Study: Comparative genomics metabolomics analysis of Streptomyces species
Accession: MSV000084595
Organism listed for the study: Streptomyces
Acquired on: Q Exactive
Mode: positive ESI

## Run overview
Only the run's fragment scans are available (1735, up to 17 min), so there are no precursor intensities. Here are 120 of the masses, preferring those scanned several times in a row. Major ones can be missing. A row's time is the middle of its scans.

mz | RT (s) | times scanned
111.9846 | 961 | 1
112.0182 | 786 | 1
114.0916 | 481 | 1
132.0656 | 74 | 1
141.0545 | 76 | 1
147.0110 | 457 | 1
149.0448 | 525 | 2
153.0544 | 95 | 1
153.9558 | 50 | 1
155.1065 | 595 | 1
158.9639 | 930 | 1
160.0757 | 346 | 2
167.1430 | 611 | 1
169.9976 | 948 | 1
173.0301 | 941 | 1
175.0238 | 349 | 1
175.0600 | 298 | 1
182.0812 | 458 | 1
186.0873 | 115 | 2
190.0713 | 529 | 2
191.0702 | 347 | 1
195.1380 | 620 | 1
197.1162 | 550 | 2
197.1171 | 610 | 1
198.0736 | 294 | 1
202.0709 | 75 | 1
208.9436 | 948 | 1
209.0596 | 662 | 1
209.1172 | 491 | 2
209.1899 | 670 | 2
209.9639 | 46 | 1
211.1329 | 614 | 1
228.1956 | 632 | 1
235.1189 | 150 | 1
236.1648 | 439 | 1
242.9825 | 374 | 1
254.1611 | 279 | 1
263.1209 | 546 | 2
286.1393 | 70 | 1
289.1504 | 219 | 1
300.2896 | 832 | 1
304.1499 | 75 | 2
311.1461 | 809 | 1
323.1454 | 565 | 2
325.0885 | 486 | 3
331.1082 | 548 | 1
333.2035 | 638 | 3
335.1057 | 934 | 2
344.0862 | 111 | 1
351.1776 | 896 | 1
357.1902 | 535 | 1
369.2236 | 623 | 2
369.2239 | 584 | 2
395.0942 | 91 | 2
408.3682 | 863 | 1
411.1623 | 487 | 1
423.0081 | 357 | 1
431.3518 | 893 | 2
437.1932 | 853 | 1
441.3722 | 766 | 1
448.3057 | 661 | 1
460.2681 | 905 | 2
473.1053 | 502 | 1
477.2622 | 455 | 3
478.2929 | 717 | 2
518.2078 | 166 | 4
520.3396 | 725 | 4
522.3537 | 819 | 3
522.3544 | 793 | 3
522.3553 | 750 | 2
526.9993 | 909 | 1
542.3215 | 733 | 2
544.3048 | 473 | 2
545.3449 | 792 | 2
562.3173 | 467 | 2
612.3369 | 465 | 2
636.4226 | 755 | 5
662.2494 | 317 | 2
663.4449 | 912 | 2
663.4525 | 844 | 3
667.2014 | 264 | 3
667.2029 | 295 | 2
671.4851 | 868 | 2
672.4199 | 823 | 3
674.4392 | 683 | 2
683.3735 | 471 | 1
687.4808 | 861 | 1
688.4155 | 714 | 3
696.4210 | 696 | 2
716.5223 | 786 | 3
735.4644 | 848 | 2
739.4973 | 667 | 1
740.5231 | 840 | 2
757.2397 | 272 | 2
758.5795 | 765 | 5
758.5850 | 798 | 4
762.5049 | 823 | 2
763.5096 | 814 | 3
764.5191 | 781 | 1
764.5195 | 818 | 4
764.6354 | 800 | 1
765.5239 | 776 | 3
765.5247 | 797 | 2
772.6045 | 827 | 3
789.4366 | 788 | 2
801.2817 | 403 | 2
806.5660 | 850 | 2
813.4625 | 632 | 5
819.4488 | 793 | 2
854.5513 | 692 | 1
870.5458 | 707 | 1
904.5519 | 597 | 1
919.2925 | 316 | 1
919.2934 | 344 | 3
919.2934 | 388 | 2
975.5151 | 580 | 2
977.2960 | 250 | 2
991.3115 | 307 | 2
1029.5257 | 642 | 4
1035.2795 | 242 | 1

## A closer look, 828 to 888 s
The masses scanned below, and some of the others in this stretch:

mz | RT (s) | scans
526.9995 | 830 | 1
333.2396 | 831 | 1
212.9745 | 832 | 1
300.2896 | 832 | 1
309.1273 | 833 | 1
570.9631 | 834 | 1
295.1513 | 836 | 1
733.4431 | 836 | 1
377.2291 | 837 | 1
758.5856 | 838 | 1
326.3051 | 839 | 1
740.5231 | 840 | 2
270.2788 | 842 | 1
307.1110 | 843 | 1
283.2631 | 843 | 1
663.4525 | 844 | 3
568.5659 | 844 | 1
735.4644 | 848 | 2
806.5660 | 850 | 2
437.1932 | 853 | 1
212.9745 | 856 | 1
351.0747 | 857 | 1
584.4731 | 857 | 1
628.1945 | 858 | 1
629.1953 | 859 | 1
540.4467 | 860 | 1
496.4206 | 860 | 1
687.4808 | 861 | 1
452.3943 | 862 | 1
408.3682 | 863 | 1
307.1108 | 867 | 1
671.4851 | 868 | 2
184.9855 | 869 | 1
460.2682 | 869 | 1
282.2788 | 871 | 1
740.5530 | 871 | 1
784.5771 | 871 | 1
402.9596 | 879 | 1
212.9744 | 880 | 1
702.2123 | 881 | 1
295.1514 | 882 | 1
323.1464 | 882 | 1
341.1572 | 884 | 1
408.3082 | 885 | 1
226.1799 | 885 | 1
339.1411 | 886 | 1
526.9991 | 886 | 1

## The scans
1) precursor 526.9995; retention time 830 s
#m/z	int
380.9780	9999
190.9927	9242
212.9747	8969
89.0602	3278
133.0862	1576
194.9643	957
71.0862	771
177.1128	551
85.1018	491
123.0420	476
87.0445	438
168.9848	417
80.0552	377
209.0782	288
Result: By mass alone: 133.0862 C6H13O3+, 89.0602 C4H9O2+, 71.0862 C5H11+. Possible markers: 133.0862 (polyethylene glycol unit), 89.0602 (polyethylene glycol unit).

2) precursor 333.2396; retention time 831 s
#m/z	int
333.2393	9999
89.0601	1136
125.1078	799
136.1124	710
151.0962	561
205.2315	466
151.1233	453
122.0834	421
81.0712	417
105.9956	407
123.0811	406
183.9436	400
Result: Ion formula C19H34NaO3+; adduct and structure open. Another ion of the same compound would help confirm this.

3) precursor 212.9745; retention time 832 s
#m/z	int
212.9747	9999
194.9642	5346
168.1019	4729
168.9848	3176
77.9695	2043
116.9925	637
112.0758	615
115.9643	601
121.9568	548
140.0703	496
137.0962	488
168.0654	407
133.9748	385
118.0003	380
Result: Neutral losses: H2O to 194.9642, CO2 to 168.9848.

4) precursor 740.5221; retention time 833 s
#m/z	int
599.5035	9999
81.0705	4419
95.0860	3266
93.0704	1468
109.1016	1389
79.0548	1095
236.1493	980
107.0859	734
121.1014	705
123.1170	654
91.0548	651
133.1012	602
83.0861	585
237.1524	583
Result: Fragments are those of a phosphatidylethanolamine. Mass fits PE 36:4, C41H74NO8P, as [M+H]+.
Fragment ions: 599.5035 = C39H67O4+; 236.1493 = C10H22NO5+; 133.1012 = C10H13+; 123.1170 = C9H15+; 121.1014 = C9H13+; 109.1016 = C8H13+; 107.0859 = C8H11+; 95.0860 = C7H11+; 93.0704 = C7H9+; 91.0548 = C7H7+; 83.0861 = C6H11+; 81.0705 = C6H9+; 79.0548 = C6H7+

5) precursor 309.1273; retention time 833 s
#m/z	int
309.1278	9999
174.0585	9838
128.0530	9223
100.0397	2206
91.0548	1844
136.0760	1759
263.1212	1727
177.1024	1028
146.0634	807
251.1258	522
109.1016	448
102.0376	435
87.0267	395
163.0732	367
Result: Likely benzylpenilloic acid, CC1(C)SC(CNC(=O)Cc2ccccc2)NC1C(=O)O (C15H20N2O3S, [M+H]+). (p = 0.77). Likely class: Carboxylic acids and derivatives.
Chance of each structure for C15H20N2O3S [M+H]+: benzylpenilloic acid, CC1(C)SC(CNC(=O)Cc2ccccc2)NC1C(=O)O 77%; something else 23%
Fragment ions: 309.1278 = C15H21N2O3S+ (precursor); 263.1212 = C14H19N2OS+ (loss of CH2O2); 177.1024 = C10H13N2O+; 174.0585 = C7H12NO2S+; 146.0634 = C6H12NOS+; 136.0760 = C8H10NO+; 128.0530 = C6H10NS+; 109.1016 = C8H13+; 102.0376 = C4H8NS+; 100.0397 = C4H6NO2+; 91.0548 = C7H7+ benzyl/tropylium; 87.0267 = C4H7S+

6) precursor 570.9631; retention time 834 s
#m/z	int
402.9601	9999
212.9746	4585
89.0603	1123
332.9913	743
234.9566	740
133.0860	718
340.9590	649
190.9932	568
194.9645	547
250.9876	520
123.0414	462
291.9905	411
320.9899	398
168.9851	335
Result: Reads as inorganic or metal-containing ion. (p = 0.80)

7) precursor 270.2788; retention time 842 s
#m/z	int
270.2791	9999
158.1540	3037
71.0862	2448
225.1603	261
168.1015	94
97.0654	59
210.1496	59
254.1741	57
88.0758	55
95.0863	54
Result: Ion C17H36NO+, likely [M+H]+ of C17H35NO; structure open. (p = 0.93).
Chance of each structure for C17H35NO [M+H]+: N-octylnonanamide, CCCCCCCCNC(=O)CCCCCCCC 26%; something else 74%
Fragment ions: 270.2791 = C17H36NO+ (precursor); 158.1540 = C9H20NO+; 71.0862 = C5H11+

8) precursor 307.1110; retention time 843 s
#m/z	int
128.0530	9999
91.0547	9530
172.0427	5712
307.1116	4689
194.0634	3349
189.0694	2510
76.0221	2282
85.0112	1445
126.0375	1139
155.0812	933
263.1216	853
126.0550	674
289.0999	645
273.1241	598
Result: Ion C15H19N2O3S+, likely [M+H]+ of C15H18N2O3S; structure open. (p = 0.76).
Chance of each structure for C15H18N2O3S [M+H]+: CC1=C(C(=O)O)NC(CNC(=O)Cc2ccccc2)SC1 (in silico) 8%; CC1(C)SC(CNC(=O)Cc2ccccc2)N=C1C(=O)O (in silico) 3%; something else 89%
Fragment ions: 307.1116 = C15H19N2O3S+ (precursor); 273.1241 = C15H17N2O3+ (loss of H2S); 263.1216 = C14H19N2OS+ (loss of CO2); 194.0634 = C10H12NOS+; 189.0694 = C7H13N2O2S+; 172.0427 = C7H10NO2S+; 155.0812 = C7H11N2O2+; 128.0530 = C6H10NS+; 126.0550 = C6H8NO2+; 126.0375 = C6H8NS+; 91.0547 = C7H7+; 85.0112 = C4H5S+; 76.0221 = C2H6NS+

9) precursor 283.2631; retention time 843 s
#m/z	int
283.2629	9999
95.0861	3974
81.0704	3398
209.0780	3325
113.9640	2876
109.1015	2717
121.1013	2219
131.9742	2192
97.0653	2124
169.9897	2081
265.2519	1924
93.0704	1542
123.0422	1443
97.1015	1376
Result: Ion formula C18H35O2+; adduct and structure open. (p = 1.00).
Fragment ions: 283.2629 = C18H35O2+ (precursor); 121.1013 = C9H13+; 109.1015 = C8H13+; 97.1015 = C7H13+; 97.0653 = C6H9O+; 95.0861 = C7H11+; 93.0704 = C7H9+; 81.0704 = C6H9+

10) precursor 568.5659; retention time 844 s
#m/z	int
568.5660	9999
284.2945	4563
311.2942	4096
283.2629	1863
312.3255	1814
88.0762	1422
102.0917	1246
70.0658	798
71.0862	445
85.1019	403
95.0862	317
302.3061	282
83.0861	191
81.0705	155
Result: Ion formula C36H74NO3+; adduct and structure open.

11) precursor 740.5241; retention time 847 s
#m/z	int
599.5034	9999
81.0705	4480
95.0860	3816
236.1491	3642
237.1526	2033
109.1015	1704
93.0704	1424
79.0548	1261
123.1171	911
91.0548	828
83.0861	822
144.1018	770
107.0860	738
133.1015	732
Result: Lipid: PE 36:4 (C41H74NO8P, [M+H]+). Only the total of carbons and double bonds is known.
Fragment ions: 237.1526 = C17H19N+•; 236.1491 = C10H22NO5+; 144.1018 = C7H14NO2+; 133.1015 = C10H13+; 123.1171 = C9H15+; 109.1015 = C8H13+; 107.0860 = C8H11+; 95.0860 = C7H11+; 93.0704 = C7H9+; 91.0548 = C7H7+; 83.0861 = C6H11+; 81.0705 = C6H9+; 79.0548 = C6H7+

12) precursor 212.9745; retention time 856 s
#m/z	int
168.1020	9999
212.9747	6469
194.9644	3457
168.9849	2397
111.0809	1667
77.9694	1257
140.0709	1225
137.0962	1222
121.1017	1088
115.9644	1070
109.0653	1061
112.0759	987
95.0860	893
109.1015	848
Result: Neutral losses: H2O to 194.9644, CO2 to 168.9849.

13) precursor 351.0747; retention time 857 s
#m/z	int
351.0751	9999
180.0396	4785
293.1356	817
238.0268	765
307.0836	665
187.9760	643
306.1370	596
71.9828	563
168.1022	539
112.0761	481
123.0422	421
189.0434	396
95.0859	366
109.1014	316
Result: By mass alone: 112.0761 C6H10NO+, 109.1014 C8H13+, 95.0859 C7H11+.

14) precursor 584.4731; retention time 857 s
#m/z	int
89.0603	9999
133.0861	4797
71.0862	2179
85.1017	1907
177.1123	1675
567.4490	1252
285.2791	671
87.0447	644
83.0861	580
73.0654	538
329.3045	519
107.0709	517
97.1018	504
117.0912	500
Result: [M+NH4]+ of C30H62O9; a weak lead is CCCCCCCCCCCCCCOCCOCCOCCOCCOCCOCCOCCOCCO or something close to it. (p = 0.64). Likely class: Organooxygen compounds.
Fragment ions: 567.4490 = C30H63O9+ (loss of NH3); 285.2791 = C18H37O2+; 177.1123 = C8H17O4+; 133.0861 = C6H13O3+; 117.0912 = C6H13O2+; 107.0709 = C4H11O3+; 97.1018 = C7H13+; 89.0603 = C4H9O2+; 87.0447 = C4H7O2+; 85.1017 = C6H13+; 83.0861 = C6H11+; 73.0654 = C4H9O+; 71.0862 = C5H11+

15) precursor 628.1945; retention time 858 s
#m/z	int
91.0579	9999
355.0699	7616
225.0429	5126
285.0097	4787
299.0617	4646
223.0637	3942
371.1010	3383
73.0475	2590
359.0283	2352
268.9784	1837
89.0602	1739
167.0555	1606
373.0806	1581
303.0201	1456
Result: Reads as siloxane background ion. (p = 0.95)

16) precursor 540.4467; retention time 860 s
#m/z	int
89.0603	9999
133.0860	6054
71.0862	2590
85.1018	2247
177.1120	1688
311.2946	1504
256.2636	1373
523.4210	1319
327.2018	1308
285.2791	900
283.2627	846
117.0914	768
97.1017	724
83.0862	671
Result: [M+NH4]+ of C28H58O8; a weak lead is CCCCCCCCCCCCCCOCCOCCOCCOCCOCCOCCOCCO or something close to it. (p = 0.50). Likely class: Organooxygen compounds.
Fragment ions: 523.4210 = C28H59O8+ (loss of NH3); 327.2018 = C14H31O8+; 285.2791 = C18H37O2+; 256.2636 = C16H34NO+; 117.0914 = C6H13O2+; 97.1017 = C7H13+; 85.1018 = C6H13+; 83.0862 = C6H11+; 71.0862 = C5H11+

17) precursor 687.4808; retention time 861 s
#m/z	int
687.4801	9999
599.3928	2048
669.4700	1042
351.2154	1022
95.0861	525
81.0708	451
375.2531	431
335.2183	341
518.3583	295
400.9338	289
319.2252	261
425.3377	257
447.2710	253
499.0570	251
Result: By mass alone: 95.0861 C7H11+.

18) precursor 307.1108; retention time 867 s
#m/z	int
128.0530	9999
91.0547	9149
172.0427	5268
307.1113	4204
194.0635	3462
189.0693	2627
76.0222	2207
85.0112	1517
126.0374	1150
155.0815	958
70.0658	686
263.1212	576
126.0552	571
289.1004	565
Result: Ion C15H19N2O3S+, likely [M+H]+ of C15H18N2O3S; structure open. (p = 0.76).
Chance of each structure for C15H18N2O3S [M+H]+: CC1=C(C(=O)O)NC(CNC(=O)Cc2ccccc2)SC1 (in silico) 8%; CC1(C)SC(CNC(=O)Cc2ccccc2)N=C1C(=O)O (in silico) 3%; something else 89%
Fragment ions: 307.1113 = C15H19N2O3S+ (precursor); 263.1212 = C14H19N2OS+ (loss of CO2); 194.0635 = C10H12NOS+; 189.0693 = C7H13N2O2S+; 172.0427 = C7H10NO2S+; 155.0815 = C7H11N2O2+; 128.0530 = C6H10NS+; 126.0552 = C6H8NO2+; 126.0374 = C6H8NS+; 91.0547 = C7H7+; 85.0112 = C4H5S+; 76.0222 = C2H6NS+; 70.0658 = C4H8N+

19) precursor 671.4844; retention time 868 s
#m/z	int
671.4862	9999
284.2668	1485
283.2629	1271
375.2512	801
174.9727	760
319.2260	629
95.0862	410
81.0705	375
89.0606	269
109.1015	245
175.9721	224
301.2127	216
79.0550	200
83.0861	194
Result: Best ion formula, uncertain: C39H68NaO7+.

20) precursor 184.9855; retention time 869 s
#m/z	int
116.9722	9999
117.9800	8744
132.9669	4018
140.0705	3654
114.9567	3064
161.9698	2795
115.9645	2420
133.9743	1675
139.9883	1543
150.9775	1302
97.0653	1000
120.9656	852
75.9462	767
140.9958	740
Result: Reads as inorganic or metal-containing ion. (p = 0.80)

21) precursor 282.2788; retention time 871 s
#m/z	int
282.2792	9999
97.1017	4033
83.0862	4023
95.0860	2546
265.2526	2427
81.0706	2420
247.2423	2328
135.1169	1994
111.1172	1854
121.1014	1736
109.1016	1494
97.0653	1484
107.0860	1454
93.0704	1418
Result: Tentatively the lipid FA 18:1 amide (C18H35NO, [M+H]+). (p = 0.52).
Fragment ions: 282.2792 = C18H36NO+ (precursor); 265.2526 = C18H33O+ (loss of NH3); 247.2423 = C18H31+ (loss of H2O + NH3); 135.1169 = C10H15+; 121.1014 = C9H13+; 111.1172 = C8H15+; 109.1016 = C8H13+; 107.0860 = C8H11+; 97.1017 = C7H13+; 97.0653 = C6H9O+; 95.0860 = C7H11+; 93.0704 = C7H9+; 83.0862 = C6H11+; 81.0706 = C6H9+

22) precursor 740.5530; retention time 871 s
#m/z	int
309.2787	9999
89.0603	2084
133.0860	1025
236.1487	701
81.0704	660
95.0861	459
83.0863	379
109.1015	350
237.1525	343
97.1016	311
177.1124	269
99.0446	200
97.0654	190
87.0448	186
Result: Ion C38H78NO12+, likely [M+NH4]+ of C38H74O12; structure open.

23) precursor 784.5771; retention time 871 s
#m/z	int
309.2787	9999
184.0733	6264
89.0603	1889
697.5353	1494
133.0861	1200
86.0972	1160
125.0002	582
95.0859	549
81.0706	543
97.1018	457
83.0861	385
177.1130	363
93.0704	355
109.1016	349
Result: By mass alone: 133.0861 C6H13O3+, 95.0859 C7H11+, 89.0603 C4H9O2+, 86.0972 C5H12N+, 81.0706 C6H9+. Possible markers: 89.0603 (polyethylene glycol unit).

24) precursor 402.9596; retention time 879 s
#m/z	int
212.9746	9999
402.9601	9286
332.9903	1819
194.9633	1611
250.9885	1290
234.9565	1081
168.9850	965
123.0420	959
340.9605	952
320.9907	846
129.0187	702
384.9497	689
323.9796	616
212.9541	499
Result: Reads as inorganic or metal-containing ion. (p = 0.80)

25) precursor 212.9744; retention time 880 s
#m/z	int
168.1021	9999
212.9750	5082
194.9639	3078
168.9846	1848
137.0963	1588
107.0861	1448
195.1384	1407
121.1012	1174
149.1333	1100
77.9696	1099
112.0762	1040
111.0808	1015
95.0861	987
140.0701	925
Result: Neutral losses: H2O to 194.9639, CO2 to 168.9846.

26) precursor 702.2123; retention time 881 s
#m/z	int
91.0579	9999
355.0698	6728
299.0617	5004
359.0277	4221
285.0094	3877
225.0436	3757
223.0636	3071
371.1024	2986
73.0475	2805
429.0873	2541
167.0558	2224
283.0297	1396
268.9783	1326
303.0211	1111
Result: Reads as siloxane background ion. (p = 0.95)

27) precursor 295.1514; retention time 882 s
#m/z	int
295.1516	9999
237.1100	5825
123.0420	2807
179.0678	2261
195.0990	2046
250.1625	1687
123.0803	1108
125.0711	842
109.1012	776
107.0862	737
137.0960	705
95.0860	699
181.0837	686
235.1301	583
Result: Ion C14H24NaO5+, likely [M+Na]+ of C14H24O5; structure open. (p = 0.74).
Fragment ions: 295.1516 = C14H24NaO5+ (precursor); 237.1100 = C11H18NaO4+ (loss of C3H6O); 195.0990 = C9H16NaO3+; 181.0837 = C8H14NaO3+; 179.0678 = C8H12NaO3+; 137.0960 = C9H13O+; 123.0803 = C8H11O+; 123.0420 = C5H8NaO2+; 109.1012 = C8H13+; 107.0862 = C8H11+; 95.0860 = C7H11+

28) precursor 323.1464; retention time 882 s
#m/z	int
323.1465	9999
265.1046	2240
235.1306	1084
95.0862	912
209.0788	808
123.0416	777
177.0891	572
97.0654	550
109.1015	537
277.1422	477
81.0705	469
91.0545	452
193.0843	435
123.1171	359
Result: Ion C15H24NaO6+, likely [M+Na]+ of C15H24O6; structure open. (p = 0.83).
Fragment ions: 323.1465 = C15H24NaO6+ (precursor); 277.1422 = C14H22NaO4+ (loss of CH2O2); 265.1046 = C12H18NaO5+ (loss of C3H6O); 235.1306 = C12H20NaO3+ (loss of C3H4O3); 209.0788 = C9H14NaO4+; 193.0843 = C9H14NaO3+; 177.0891 = C9H14NaO2+; 123.1171 = C9H15+; 123.0416 = C5H8NaO2+; 109.1015 = C8H13+; 97.0654 = C6H9O+; 95.0862 = C7H11+; 91.0545 = C7H7+; 81.0705 = C6H9+

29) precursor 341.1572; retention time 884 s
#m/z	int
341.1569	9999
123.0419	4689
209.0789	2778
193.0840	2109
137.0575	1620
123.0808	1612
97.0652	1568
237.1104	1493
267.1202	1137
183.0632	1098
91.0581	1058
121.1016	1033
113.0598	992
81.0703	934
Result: Ion C15H26NaO7+, likely [M+Na]+ of C15H26O7; structure open. (p = 0.74).
Fragment ions: 341.1569 = C15H26NaO7+ (precursor); 267.1202 = C12H20NaO5+ (loss of C3H6O2); 237.1104 = C11H18NaO4+; 209.0789 = C9H14NaO4+; 193.0840 = C9H14NaO3+; 183.0632 = C7H12NaO4+; 137.0575 = C6H10NaO2+; 123.0808 = C8H11O+; 123.0419 = C5H8NaO2+; 121.1016 = C9H13+; 113.0598 = C6H9O2+; 97.0652 = C6H9O+; 81.0703 = C6H9+

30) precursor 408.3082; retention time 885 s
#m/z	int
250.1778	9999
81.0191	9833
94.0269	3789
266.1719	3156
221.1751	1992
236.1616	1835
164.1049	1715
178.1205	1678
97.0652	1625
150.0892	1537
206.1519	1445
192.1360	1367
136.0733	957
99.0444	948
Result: By mass alone: 99.0444 C5H7O2+, 97.0652 C6H9O+.

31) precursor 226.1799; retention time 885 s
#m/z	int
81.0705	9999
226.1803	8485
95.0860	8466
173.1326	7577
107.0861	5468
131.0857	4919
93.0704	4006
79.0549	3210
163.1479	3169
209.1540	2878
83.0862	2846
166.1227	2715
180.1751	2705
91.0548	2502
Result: Level 3: related to the [M+H-H2O]+ ion of Brassylic acid, O=C(O)CCCCCCCCCCCC(=O)O, with +HN -O (-0.9840 Da). That gives C13H24NO2+. The formula is firmer than the structure.
Fragment ions: 226.1803 = C13H24NO2+ (precursor); 209.1540 = C13H21O2+ (loss of NH3); 180.1751 = C12H22N+ (loss of CH2O2); 173.1326 = C13H17+ (loss of 2 H2O + NH3); 163.1479 = C12H19+ (loss of CH5NO2); 131.0857 = C10H11+; 107.0861 = C8H11+; 95.0860 = C7H11+; 93.0704 = C7H9+; 91.0548 = C7H7+; 83.0862 = C6H11+; 81.0705 = C6H9+; 79.0549 = C6H7+

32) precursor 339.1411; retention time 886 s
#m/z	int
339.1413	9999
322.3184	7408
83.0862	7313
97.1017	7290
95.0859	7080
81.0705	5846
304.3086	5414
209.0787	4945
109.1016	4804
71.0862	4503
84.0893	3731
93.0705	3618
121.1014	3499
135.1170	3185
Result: Ion C15H24NaO7+, likely [M+Na]+ of C15H24O7; structure open. (p = 0.86).
Fragment ions: 339.1413 = C15H24NaO7+ (precursor); 209.0787 = C9H14NaO4+; 135.1170 = C10H15+; 121.1014 = C9H13+; 109.1016 = C8H13+; 97.1017 = C7H13+; 95.0859 = C7H11+; 93.0705 = C7H9+; 83.0862 = C6H11+; 81.0705 = C6H9+; 71.0862 = C5H11+

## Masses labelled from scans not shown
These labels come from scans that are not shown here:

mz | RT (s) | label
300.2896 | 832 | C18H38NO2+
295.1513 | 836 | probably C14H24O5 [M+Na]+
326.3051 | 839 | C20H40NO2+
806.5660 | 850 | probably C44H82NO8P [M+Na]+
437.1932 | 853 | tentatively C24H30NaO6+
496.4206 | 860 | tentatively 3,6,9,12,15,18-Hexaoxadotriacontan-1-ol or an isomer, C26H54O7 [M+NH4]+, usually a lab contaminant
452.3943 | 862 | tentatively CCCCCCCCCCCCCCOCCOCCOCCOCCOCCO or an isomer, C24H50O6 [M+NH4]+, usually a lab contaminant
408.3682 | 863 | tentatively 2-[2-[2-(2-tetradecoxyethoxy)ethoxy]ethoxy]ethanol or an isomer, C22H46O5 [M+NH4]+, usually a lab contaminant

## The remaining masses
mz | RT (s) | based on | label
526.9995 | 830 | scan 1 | unknown
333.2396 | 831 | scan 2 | probably C19H34NaO3+
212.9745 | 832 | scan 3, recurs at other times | unknown (perhaps background, or a peak's tail)
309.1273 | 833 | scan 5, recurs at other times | likely benzylpenilloic acid, C15H20N2O3S [M+H]+ (perhaps background, or a peak's tail)
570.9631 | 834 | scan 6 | probably an inorganic or metal-containing ion
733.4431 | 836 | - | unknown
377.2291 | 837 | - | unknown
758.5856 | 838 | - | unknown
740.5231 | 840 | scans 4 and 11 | PE 36:4, C41H74NO8P [M+H]+
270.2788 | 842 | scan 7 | probably C17H35NO [M+H]+
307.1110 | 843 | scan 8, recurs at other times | probably C15H18N2O3S [M+H]+ (perhaps background, or a peak's tail)
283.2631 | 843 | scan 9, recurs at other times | C18H35O2+ (perhaps background, or a peak's tail)
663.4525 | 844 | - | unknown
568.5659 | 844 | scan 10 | probably C36H74NO3+
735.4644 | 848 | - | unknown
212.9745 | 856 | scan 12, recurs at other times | unknown (perhaps background, or a peak's tail)
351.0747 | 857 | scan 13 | unknown
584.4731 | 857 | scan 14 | tentatively CCCCCCCCCCCCCCOCCOCCOCCOCCOCCOCCOCCOCCO or an isomer, C30H62O9 [M+NH4]+, usually a lab contaminant
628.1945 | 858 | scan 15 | probably a siloxane background ion
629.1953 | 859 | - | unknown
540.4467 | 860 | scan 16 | tentatively CCCCCCCCCCCCCCOCCOCCOCCOCCOCCOCCOCCO or an isomer, C28H58O8 [M+NH4]+, usually a lab contaminant
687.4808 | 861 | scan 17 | unknown
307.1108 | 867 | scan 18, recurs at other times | probably C15H18N2O3S [M+H]+ (perhaps background, or a peak's tail)
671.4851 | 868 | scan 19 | tentatively C39H68NaO7+
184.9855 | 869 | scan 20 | probably an inorganic or metal-containing ion
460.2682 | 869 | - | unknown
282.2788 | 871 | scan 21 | tentatively FA 18:1 amide, C18H35NO [M+H]+, usually a lab contaminant
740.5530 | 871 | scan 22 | probably C38H74O12 [M+NH4]+
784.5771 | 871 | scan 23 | unknown
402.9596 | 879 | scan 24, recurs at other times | probably an inorganic or metal-containing ion (perhaps background, or a peak's tail)
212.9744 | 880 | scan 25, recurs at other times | unknown (perhaps background, or a peak's tail)
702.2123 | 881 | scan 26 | probably a siloxane background ion
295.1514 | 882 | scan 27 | probably C14H24O5 [M+Na]+
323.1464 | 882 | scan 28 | probably C15H24O6 [M+Na]+
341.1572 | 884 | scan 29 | probably C15H26O7 [M+Na]+
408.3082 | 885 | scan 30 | unknown
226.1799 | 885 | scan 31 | C13H24NO2+
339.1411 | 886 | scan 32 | probably C15H24O7 [M+Na]+
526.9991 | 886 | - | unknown